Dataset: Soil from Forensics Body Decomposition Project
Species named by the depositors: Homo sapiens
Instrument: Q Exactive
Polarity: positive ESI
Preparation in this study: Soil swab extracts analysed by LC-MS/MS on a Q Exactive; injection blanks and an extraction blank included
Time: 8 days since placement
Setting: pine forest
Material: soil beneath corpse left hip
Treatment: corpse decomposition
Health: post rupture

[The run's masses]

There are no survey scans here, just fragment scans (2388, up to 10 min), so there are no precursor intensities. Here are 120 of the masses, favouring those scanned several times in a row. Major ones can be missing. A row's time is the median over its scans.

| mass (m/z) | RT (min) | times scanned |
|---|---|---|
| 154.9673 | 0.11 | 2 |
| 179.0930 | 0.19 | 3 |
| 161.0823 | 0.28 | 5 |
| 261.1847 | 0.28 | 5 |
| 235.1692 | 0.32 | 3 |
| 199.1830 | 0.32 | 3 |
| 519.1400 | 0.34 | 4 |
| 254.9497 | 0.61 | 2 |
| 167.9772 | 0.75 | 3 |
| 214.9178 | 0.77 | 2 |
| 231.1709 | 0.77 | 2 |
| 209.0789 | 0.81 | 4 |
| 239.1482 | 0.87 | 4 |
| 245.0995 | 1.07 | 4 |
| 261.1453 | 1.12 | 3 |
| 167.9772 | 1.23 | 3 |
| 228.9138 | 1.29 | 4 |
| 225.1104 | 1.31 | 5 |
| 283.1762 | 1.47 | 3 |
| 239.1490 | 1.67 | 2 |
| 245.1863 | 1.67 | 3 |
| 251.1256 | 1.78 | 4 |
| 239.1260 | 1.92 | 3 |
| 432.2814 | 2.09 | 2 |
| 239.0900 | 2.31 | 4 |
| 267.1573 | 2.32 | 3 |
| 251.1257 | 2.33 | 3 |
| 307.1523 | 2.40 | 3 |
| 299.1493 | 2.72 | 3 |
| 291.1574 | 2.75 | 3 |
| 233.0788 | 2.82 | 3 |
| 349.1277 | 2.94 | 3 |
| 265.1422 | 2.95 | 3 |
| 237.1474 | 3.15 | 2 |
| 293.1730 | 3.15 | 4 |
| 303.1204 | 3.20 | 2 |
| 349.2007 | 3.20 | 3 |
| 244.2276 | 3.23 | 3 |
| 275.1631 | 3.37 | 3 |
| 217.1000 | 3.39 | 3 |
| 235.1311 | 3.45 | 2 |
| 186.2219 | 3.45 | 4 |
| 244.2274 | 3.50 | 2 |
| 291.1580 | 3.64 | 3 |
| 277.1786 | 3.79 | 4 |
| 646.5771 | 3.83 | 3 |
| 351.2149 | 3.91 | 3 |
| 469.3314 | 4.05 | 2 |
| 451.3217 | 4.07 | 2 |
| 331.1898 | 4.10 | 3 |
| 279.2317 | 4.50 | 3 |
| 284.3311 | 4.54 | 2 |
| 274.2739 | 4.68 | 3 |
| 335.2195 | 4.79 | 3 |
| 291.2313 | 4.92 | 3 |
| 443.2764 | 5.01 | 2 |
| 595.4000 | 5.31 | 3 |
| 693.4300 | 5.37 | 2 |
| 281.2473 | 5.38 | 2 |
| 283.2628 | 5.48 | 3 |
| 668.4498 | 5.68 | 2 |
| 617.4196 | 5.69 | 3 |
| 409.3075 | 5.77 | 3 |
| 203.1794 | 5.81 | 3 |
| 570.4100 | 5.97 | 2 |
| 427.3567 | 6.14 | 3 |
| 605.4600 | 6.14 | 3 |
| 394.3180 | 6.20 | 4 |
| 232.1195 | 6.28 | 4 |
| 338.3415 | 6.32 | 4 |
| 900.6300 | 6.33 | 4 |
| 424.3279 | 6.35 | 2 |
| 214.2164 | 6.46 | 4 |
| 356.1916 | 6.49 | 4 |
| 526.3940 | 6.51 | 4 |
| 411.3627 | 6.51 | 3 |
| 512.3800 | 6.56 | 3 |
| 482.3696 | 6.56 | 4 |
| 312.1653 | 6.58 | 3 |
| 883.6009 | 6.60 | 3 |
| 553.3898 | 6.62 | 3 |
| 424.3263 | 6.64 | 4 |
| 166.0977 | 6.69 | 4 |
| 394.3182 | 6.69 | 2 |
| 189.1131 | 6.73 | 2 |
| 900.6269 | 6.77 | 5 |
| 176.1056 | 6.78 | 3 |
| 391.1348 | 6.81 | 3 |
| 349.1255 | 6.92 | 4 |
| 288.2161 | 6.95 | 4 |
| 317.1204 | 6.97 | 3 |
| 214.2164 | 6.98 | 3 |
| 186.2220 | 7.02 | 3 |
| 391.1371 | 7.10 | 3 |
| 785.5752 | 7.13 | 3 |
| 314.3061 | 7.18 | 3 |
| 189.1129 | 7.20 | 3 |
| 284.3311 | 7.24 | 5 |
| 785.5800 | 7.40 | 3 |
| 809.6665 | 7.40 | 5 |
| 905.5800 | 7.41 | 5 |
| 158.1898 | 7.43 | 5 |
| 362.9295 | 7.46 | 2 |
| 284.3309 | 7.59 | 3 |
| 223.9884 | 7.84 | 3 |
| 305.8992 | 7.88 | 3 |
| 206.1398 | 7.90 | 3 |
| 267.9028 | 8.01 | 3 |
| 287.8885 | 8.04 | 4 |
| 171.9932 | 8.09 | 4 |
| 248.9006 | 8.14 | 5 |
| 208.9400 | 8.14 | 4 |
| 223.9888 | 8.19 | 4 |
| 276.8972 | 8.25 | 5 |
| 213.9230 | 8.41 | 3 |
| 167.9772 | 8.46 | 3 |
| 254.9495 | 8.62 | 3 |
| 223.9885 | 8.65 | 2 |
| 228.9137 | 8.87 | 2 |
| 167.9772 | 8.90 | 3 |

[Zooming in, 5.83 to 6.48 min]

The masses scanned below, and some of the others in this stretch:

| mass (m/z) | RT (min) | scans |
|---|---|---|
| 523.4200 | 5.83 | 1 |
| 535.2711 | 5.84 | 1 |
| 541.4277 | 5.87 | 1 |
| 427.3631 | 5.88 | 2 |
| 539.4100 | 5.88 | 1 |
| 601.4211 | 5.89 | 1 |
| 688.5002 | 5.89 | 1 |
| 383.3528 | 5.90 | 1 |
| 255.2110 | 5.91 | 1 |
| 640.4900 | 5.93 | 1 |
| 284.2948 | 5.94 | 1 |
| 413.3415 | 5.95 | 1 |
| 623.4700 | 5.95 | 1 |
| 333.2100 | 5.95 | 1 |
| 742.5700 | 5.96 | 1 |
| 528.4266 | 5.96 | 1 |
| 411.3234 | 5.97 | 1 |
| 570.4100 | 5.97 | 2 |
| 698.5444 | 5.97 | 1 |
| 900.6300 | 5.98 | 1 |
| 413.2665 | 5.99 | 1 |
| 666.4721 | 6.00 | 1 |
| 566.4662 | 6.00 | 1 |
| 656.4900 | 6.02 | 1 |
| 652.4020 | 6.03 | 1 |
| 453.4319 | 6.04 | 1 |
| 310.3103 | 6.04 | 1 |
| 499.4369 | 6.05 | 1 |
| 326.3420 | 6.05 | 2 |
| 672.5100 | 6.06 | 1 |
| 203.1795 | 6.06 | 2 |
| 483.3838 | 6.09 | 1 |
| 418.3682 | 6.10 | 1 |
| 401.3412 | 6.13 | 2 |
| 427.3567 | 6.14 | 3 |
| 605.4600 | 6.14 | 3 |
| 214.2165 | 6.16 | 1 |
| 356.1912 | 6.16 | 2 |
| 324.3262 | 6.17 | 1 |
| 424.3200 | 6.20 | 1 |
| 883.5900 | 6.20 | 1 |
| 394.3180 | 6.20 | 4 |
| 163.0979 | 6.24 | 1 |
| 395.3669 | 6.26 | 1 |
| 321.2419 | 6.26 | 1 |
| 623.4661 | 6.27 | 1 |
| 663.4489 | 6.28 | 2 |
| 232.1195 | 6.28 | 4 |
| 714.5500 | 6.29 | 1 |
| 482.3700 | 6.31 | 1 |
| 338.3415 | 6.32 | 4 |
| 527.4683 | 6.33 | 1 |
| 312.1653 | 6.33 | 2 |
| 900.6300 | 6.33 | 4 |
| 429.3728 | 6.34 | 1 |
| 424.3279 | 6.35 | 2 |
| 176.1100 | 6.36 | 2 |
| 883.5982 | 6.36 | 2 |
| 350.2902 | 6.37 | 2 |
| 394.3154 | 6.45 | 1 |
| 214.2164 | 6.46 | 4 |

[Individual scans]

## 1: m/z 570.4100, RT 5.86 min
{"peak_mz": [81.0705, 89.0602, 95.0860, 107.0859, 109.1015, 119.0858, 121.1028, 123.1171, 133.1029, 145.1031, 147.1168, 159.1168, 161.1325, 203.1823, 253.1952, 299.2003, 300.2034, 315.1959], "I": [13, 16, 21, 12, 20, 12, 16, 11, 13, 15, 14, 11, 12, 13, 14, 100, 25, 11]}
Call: Fragments with one fitting formula: 161.1325 C12H17+, 159.1168 C12H15+, 147.1168 C11H15+, 123.1171 C9H15+, 119.0858 C9H11+, 109.1015 C8H13+, 107.0859 C8H11+, 95.0860 C7H11+, 89.0602 C4H9O2+, 81.0705 C6H9+. Possible markers: 89.0602 (polyethylene glycol unit).

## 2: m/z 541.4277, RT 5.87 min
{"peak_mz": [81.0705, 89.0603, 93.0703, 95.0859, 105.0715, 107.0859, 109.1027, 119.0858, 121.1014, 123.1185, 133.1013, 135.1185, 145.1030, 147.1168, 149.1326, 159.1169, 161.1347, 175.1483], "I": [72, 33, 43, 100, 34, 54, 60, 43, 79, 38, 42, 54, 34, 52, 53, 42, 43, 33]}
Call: Fragments with one fitting formula: 159.1169 C12H15+, 149.1326 C11H17+, 147.1168 C11H15+, 133.1013 C10H13+, 119.0858 C9H11+, 107.0859 C8H11+, 95.0859 C7H11+, 93.0703 C7H9+, 89.0603 C4H9O2+, 81.0705 C6H9+. Possible markers: 89.0603 (polyethylene glycol unit).

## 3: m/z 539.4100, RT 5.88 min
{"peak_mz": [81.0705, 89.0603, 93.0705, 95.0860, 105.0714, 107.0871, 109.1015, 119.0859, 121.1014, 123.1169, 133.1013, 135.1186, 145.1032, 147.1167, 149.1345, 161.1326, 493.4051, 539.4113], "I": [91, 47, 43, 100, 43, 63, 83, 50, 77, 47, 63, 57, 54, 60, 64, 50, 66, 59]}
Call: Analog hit: Asiatic Acid | CC1CCC2(C(=O)O)CCC3(C)C(=CCC4C5(C)CC(O)C(O)C(C)(CO)C5CCC43C)C2C1C | [M+H-H2O]+ | delta +68.0626 | +C5H8. Ion formula C35H55O4+. The formula is firmer than the structure.
Peaks: 539.4113 precursor; 493.4051 C34H53O2+ loss of CH2O2; 161.1326 C12H17+; 147.1167 C11H15+; 133.1013 C10H13+; 123.1169 C9H15+; 119.0859 C9H11+; 109.1015 C8H13+; 95.0860 C7H11+; 93.0705 C7H9+; 81.0705 C6H9+

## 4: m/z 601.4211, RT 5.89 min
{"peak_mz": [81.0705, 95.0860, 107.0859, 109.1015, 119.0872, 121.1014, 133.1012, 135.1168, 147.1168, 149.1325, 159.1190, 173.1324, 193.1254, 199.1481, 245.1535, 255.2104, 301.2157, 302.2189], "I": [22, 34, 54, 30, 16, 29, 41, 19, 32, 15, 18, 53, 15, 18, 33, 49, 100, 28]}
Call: Composition C40H57O4+; not identified further. Estimated probability 0.96.
Peaks: 301.2157 C20H29O2+; 255.2104 C19H27+; 245.1535 C16H21O2+; 199.1481 C15H19+; 173.1324 C13H17+; 149.1325 C11H17+; 147.1168 C11H15+; 135.1168 C10H15+; 133.1012 C10H13+; 109.1015 C8H13+; 107.0859 C8H11+; 95.0860 C7H11+; 81.0705 C6H9+

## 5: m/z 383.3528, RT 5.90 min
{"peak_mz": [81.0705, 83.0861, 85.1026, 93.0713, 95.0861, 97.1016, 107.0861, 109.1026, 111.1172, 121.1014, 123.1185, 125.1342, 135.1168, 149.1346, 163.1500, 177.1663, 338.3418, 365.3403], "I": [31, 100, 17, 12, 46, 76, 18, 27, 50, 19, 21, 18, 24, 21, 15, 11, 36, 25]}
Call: Composition C24H47O3+; not identified further. Estimated probability 0.97.
Peaks: 135.1168 C10H15+; 111.1172 C8H15+; 107.0861 C8H11+; 97.1016 C7H13+; 95.0861 C7H11+; 83.0861 C6H11+; 81.0705 C6H9+

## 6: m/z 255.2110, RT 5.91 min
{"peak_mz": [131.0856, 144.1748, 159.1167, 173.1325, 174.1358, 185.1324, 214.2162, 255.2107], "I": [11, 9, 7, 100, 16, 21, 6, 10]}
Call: Composition C19H27+; not identified further. Estimated probability 1.00.
Peaks: 255.2107 precursor; 185.1324 C14H17+ loss of C5H10; 173.1325 C13H17+ loss of C6H10; 159.1167 C12H15+ loss of C7H12; 131.0856 C10H11+ loss of C9H16

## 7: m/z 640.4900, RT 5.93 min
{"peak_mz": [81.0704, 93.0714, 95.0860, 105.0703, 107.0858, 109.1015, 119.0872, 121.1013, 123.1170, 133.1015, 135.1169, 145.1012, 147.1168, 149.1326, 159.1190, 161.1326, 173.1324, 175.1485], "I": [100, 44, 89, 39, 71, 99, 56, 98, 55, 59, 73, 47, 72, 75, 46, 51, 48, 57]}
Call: Fragments with one fitting formula: 173.1324 C13H17+, 161.1326 C12H17+, 149.1326 C11H17+, 147.1168 C11H15+, 145.1012 C11H13+, 135.1169 C10H15+, 133.1015 C10H13+, 123.1170 C9H15+, 109.1015 C8H13+, 107.0858 C8H11+, 105.0703 C8H9+, 95.0860 C7H11+, 81.0704 C6H9+.

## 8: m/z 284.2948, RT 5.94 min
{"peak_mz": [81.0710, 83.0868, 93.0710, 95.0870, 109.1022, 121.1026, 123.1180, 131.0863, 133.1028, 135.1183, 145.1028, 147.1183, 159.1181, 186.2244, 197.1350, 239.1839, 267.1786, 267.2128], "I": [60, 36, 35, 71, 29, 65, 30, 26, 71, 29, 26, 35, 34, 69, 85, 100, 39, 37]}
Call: No annotation.

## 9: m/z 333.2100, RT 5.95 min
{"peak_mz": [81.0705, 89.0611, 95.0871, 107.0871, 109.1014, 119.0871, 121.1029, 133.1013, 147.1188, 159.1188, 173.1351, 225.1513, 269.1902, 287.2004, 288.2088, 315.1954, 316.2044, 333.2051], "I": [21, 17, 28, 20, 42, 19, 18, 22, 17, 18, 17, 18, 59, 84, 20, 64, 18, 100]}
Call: Fragments with one fitting formula: 133.1013 C10H13+, 109.1014 C8H13+, 81.0705 C6H9+.

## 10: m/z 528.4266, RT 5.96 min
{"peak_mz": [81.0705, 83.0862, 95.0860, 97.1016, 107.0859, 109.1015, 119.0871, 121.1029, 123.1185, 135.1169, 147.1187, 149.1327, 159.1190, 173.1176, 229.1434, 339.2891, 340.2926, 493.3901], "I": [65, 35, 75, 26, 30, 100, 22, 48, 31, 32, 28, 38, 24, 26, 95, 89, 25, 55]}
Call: Likely formula C30H54O6 ([M+NH4]+, ion C30H58NO6+). Estimated probability 0.94.
Peaks: 493.3901 C30H53O5+ loss of H2O + NH3; 339.2891 C21H39O3+ loss of C9H19NO3; 229.1434 C12H21O4+; 173.1176 C9H17O3+; 149.1327 C11H17+; 135.1169 C10H15+; 109.1015 C8H13+; 107.0859 C8H11+; 97.1016 C7H13+; 95.0860 C7H11+; 83.0862 C6H11+; 81.0705 C6H9+

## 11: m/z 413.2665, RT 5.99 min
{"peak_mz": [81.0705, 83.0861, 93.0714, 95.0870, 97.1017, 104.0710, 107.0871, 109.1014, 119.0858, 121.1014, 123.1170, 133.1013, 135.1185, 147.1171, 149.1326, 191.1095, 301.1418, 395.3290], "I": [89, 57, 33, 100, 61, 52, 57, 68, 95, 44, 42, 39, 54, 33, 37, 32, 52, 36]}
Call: Ion formula probably C24H38NaO4+.

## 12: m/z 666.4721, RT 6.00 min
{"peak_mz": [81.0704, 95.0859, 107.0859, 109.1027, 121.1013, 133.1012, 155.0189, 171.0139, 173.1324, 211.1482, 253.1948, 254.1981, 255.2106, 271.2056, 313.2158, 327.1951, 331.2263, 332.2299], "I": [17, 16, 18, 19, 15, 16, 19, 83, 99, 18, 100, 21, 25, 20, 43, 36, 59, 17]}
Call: Likely formula C41H60O6 ([M+NH4]+, ion C41H64NO6+). Estimated probability 0.94. Likely class: Prenol lipids.
Peaks: 331.2263 C21H31O3+; 327.1951 C21H27O3+; 313.2158 C21H29O2+; 271.2056 C19H27O+; 255.2106 C19H27+; 253.1948 C19H25+; 211.1482 C16H19+; 173.1324 C13H17+; 133.1012 C10H13+; 107.0859 C8H11+; 95.0859 C7H11+; 81.0704 C6H9+

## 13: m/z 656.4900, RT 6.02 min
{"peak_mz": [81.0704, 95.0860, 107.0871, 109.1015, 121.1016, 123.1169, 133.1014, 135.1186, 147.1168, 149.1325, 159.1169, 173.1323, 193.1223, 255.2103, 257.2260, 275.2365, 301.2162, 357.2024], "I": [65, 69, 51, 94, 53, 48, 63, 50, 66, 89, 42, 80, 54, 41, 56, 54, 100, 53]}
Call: Best formula C40H65NO6 as [M+H]+; not identified further.
Peaks: 301.2162 C20H29O2+; 275.2365 C19H31O+; 257.2260 C19H29+; 255.2103 C19H27+; 193.1223 C12H17O2+; 173.1323 C13H17+; 159.1169 C12H15+; 149.1325 C11H17+; 147.1168 C11H15+; 133.1014 C10H13+; 123.1169 C9H15+; 109.1015 C8H13+; 95.0860 C7H11+; 81.0704 C6H9+

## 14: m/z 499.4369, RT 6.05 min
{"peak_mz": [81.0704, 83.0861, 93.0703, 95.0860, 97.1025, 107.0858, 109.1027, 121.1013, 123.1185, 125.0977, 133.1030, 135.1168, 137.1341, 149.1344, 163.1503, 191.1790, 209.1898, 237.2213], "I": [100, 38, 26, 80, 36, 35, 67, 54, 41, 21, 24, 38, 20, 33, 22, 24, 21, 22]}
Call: Likely formula C30H58O5 ([M+H]+, ion C30H59O5+). Estimated probability 0.79.
Peaks: 237.2213 C16H29O+; 209.1898 C14H25O+; 191.1790 C14H23+; 135.1168 C10H15+; 107.0858 C8H11+; 95.0860 C7H11+; 93.0703 C7H9+; 83.0861 C6H11+; 81.0704 C6H9+

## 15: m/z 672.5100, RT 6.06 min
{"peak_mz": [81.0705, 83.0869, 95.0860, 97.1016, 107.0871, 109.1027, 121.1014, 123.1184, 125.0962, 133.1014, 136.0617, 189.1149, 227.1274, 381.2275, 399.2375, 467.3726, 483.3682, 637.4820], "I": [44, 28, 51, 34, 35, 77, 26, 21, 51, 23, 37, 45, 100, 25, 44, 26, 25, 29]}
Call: Fragments with one fitting formula: 133.1014 C10H13+, 97.1016 C7H13+, 95.0860 C7H11+, 81.0705 C6H9+.

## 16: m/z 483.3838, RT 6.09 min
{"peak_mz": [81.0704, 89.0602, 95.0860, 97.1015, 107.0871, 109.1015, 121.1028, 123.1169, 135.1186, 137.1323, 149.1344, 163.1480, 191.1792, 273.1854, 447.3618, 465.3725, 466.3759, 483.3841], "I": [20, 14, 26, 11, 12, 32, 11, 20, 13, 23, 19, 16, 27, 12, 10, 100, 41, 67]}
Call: Likely formula C32H50O3 ([M+H]+, ion C32H51O3+). Estimated probability 0.94.
Possible structures for C32H50O3 [M+H]+ (probability): 0.10 C=C(C)C1CCC2(C=CC(=O)O)CCC3(C)C(CCC4C5(C)CCC(O)C(C)(C)C5CCC43C)C12; 0.04 CCC(=O)C12CCC3(C)C(CCC4C5(C)CCC(O)C(C)(C)C5CCC43C)C1=C(C(C)C)C(=O)C2; 0.86 not listed
Peaks: 483.3841 precursor; 465.3725 C32H49O2+ loss of H2O; 447.3618 C32H47O+ loss of 2 H2O; 273.1854 C18H25O2+; 191.1792 C14H23+; 163.1480 C12H19+; 137.1323 C10H17+; 123.1169 C9H15+; 109.1015 C8H13+; 97.1015 C7H13+; 95.0860 C7H11+; 81.0704 C6H9+

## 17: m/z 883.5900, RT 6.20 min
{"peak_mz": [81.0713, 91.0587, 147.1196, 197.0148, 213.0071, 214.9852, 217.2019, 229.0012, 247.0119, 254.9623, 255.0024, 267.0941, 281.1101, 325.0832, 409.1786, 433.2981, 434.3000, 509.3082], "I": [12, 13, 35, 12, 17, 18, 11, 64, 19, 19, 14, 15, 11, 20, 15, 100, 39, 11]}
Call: No annotation.

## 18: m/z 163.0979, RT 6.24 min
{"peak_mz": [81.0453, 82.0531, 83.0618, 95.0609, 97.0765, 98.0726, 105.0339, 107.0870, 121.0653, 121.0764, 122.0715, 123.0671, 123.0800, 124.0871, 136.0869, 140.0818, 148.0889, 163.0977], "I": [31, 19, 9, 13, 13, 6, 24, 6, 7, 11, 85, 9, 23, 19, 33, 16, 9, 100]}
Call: Composition C8H11N4+; not identified further. Estimated probability 1.00.
Peaks: 163.0977 precursor; 136.0869 C7H10N3+ loss of HCN; 124.0871 C6H10N3+ loss of C2HN; 123.0800 C6H9N3+•; 123.0671 C5H7N4+ loss of C3H4; 122.0715 C6H8N3+ loss of C2H3N; 121.0764 C7H9N2+ loss of CH2N2; 97.0765 C5H9N2+ loss of C3H2N2; 95.0609 C5H7N2+ loss of C3H4N2; 81.0453 C4H5N2+ loss of C4H6N2

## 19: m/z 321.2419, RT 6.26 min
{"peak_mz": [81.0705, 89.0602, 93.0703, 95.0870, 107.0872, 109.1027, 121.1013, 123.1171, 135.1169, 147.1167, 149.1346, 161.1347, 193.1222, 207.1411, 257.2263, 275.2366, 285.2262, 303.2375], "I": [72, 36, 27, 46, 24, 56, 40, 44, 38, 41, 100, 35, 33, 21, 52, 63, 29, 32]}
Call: Likely formula C20H32O3 ([M+H]+, ion C20H33O3+).

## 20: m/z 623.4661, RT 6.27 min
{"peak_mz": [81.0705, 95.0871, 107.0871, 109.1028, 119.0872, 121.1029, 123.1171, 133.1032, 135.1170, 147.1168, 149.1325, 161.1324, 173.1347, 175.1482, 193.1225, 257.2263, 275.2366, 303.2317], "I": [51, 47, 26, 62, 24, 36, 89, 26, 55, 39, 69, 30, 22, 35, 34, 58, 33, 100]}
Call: Likely formula C40H62O5 ([M+H]+, ion C40H63O5+). Estimated probability 0.90. Likely class: Prenol lipids.
Peaks: 303.2317 C20H31O2+; 275.2366 C19H31O+; 257.2263 C19H29+; 193.1225 C12H17O2+; 175.1482 C13H19+; 161.1324 C12H17+; 149.1325 C11H17+; 147.1168 C11H15+; 135.1170 C10H15+; 123.1171 C9H15+; 81.0705 C6H9+

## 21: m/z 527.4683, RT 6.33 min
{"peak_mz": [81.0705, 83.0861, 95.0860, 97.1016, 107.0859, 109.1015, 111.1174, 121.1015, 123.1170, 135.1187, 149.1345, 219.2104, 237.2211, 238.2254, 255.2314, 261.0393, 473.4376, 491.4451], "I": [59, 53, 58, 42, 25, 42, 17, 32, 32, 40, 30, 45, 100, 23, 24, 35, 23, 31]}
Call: Likely formula C32H62O5 ([M+H]+, ion C32H63O5+). Estimated probability 0.92.
Possible structures for C32H62O5 [M+H]+ (probability): 0.31 16-(16-hydroxyhexadecanoyloxy)hexadecanoic acid, O=C(O)CCCCCCCCCCCCCCCOC(=O)CCCCCCCCCCCCCCCO; 0.05 16-hydroxyhexadecanoyl 16-hydroxyhexadecanoate, O=C(CCCCCCCCCCCCCCCO)OC(=O)CCCCCCCCCCCCCCCO; 0.64 not listed
Peaks: 491.4451 C32H59O3+ loss of 2 H2O; 473.4376 C32H57O2+ loss of 3 H2O; 255.2314 C16H31O2+; 237.2211 C16H29O+; 219.2104 C16H27+; 123.1170 C9H15+; 111.1174 C8H15+; 109.1015 C8H13+; 107.0859 C8H11+; 97.1016 C7H13+; 95.0860 C7H11+; 83.0861 C6H11+; 81.0705 C6H9+

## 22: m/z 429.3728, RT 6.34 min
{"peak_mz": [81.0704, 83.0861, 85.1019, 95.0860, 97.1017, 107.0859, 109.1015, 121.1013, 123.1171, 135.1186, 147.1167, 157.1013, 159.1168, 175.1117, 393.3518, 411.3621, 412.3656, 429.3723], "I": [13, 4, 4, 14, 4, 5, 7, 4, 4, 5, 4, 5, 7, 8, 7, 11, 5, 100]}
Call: [M+H]+ of C29H48O2; a weak lead is CCC(CCC(C)C1CCC2C3C(=O)C=C4CC(O)CCC4(C)C3CCC12C)C(C)C or something close to it. Estimated probability 0.50.
Possible structures for C29H48O2 [M+H]+ (probability): 0.24 CCC(CCC(C)C1CCC2C3C(=O)C=C4CC(O)CCC4(C)C3CCC12C)C(C)C; 0.10 6alpha-hydroxystigmast-4-en-3-one, CCC(CCC(C)C1CCC2C3CC(O)C4=CC(=O)CCC4(C)C3CCC12C)C(C)C; 0.05 CCC(CCC(C)C1CCC2C3C(C=O)=C4CC(O)CCC4(C)C3CCC12C)C(C)C; 0.61 not listed
Peaks: 429.3723 precursor; 411.3621 C29H47O+ loss of H2O; 393.3518 C29H45+ loss of 2 H2O; 175.1117 C12H15O+; 159.1168 C12H15+; 157.1013 C12H13+; 147.1167 C11H15+; 123.1171 C9H15+; 109.1015 C8H13+; 107.0859 C8H11+; 97.1017 C7H13+; 95.0860 C7H11+; 85.1019 C6H13+; 83.0861 C6H11+; 81.0704 C6H9+

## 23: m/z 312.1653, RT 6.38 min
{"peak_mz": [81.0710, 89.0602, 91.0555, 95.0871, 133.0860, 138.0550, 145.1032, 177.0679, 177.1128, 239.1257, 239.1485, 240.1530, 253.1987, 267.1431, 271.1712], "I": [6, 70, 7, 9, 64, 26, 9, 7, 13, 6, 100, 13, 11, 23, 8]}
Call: Candidate ion formulas, none certain: C12H26NO8+ 0.67. The first would be C12H22O8 as [M+NH4]+. Assuming C12H26NO8+: fragments: 267.1431 C11H23O7+, 239.1485 C10H23O6+, 177.1128 C8H17O4+, 133.0860 C6H13O3+, 89.0602 C4H9O2+, 81.0710 C6H9+.

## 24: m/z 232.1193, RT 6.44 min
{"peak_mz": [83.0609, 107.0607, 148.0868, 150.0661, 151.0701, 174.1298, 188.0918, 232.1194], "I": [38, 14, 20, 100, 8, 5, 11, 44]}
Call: Likely formula C11H13N5O ([M+H]+, ion C11H14N5O+). A better scan would help confirm this. Estimated probability 0.78.
Peaks: 232.1194 precursor; 150.0661 C7H8N3O+ loss of C4H6N2; 148.0868 C8H10N3+ loss of C3H4N2O; 107.0607 C6H7N2+ loss of C5H7N3O; 83.0609 C4H7N2+ loss of C7H7N3O

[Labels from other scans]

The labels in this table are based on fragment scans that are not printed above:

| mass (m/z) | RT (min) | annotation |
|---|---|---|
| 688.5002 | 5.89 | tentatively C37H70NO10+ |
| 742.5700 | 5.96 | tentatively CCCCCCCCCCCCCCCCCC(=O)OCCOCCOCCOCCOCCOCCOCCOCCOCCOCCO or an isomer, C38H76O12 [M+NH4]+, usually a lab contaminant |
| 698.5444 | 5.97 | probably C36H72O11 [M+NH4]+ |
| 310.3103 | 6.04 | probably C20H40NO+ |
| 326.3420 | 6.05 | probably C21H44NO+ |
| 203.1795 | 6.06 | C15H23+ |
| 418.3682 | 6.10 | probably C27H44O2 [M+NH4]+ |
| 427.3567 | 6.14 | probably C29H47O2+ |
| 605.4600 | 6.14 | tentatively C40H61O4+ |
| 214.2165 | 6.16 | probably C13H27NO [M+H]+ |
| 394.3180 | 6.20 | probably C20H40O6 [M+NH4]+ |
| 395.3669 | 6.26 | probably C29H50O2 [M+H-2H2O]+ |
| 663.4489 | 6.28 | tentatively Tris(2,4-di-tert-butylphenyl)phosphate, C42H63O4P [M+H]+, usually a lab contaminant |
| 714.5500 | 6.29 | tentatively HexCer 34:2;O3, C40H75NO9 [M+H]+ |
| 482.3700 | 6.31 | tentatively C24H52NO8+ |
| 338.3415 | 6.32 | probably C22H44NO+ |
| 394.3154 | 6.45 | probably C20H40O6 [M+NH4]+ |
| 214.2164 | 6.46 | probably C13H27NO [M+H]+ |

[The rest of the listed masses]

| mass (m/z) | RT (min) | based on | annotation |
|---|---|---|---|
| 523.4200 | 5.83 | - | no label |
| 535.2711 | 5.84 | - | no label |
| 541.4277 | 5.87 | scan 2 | no label |
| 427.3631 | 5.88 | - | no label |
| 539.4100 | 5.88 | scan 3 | C35H55O4+ |
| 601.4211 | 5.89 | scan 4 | C40H57O4+ |
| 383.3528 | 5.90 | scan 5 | C24H47O3+ |
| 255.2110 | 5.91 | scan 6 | C19H27+ |
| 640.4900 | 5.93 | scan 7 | no label |
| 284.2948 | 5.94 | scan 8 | no label |
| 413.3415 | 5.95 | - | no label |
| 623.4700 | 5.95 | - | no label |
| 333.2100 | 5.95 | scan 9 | no label |
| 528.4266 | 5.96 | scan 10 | probably C30H54O6 [M+NH4]+ |
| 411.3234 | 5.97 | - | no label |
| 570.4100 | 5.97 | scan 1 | no label |
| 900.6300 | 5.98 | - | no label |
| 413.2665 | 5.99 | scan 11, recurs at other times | tentatively C24H38NaO4+ (perhaps background, or a peak's tail) |
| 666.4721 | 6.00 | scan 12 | probably C41H60O6 [M+NH4]+ |
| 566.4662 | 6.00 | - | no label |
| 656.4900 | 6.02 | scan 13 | probably C40H65NO6 [M+H]+ |
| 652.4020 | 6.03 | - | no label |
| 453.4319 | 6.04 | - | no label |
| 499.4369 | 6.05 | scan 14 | probably C30H58O5 [M+H]+ |
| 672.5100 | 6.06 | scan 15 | no label |
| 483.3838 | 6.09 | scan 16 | probably C32H50O3 [M+H]+ |
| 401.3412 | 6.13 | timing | probably [M+H]+ of the molecule that gives 418.3682 (C27H44O2) |
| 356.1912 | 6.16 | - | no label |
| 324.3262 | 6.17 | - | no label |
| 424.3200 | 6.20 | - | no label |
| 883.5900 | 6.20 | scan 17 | no label |
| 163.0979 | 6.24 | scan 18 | C8H11N4+ |
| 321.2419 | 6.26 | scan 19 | probably C20H32O3 [M+H]+ |
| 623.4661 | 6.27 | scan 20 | probably C40H62O5 [M+H]+ |
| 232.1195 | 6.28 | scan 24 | probably C11H13N5O [M+H]+ |
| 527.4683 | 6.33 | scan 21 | probably C32H62O5 [M+H]+ |
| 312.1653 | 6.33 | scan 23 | no label |
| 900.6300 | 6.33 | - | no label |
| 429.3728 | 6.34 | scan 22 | tentatively CCC(CCC(C)C1CCC2C3C(=O)C=C4CC(O)CCC4(C)C3CCC12C)C(C)C or an isomer, C29H48O2 [M+H]+ |
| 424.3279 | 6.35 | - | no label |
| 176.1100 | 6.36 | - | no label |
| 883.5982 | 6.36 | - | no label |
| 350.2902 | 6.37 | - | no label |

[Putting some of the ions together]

- At 6.10 min, 2 masses probably come from one molecule, C27H44O2: 418.3682 [M+NH4]+ and 401.3412 [M+H]+.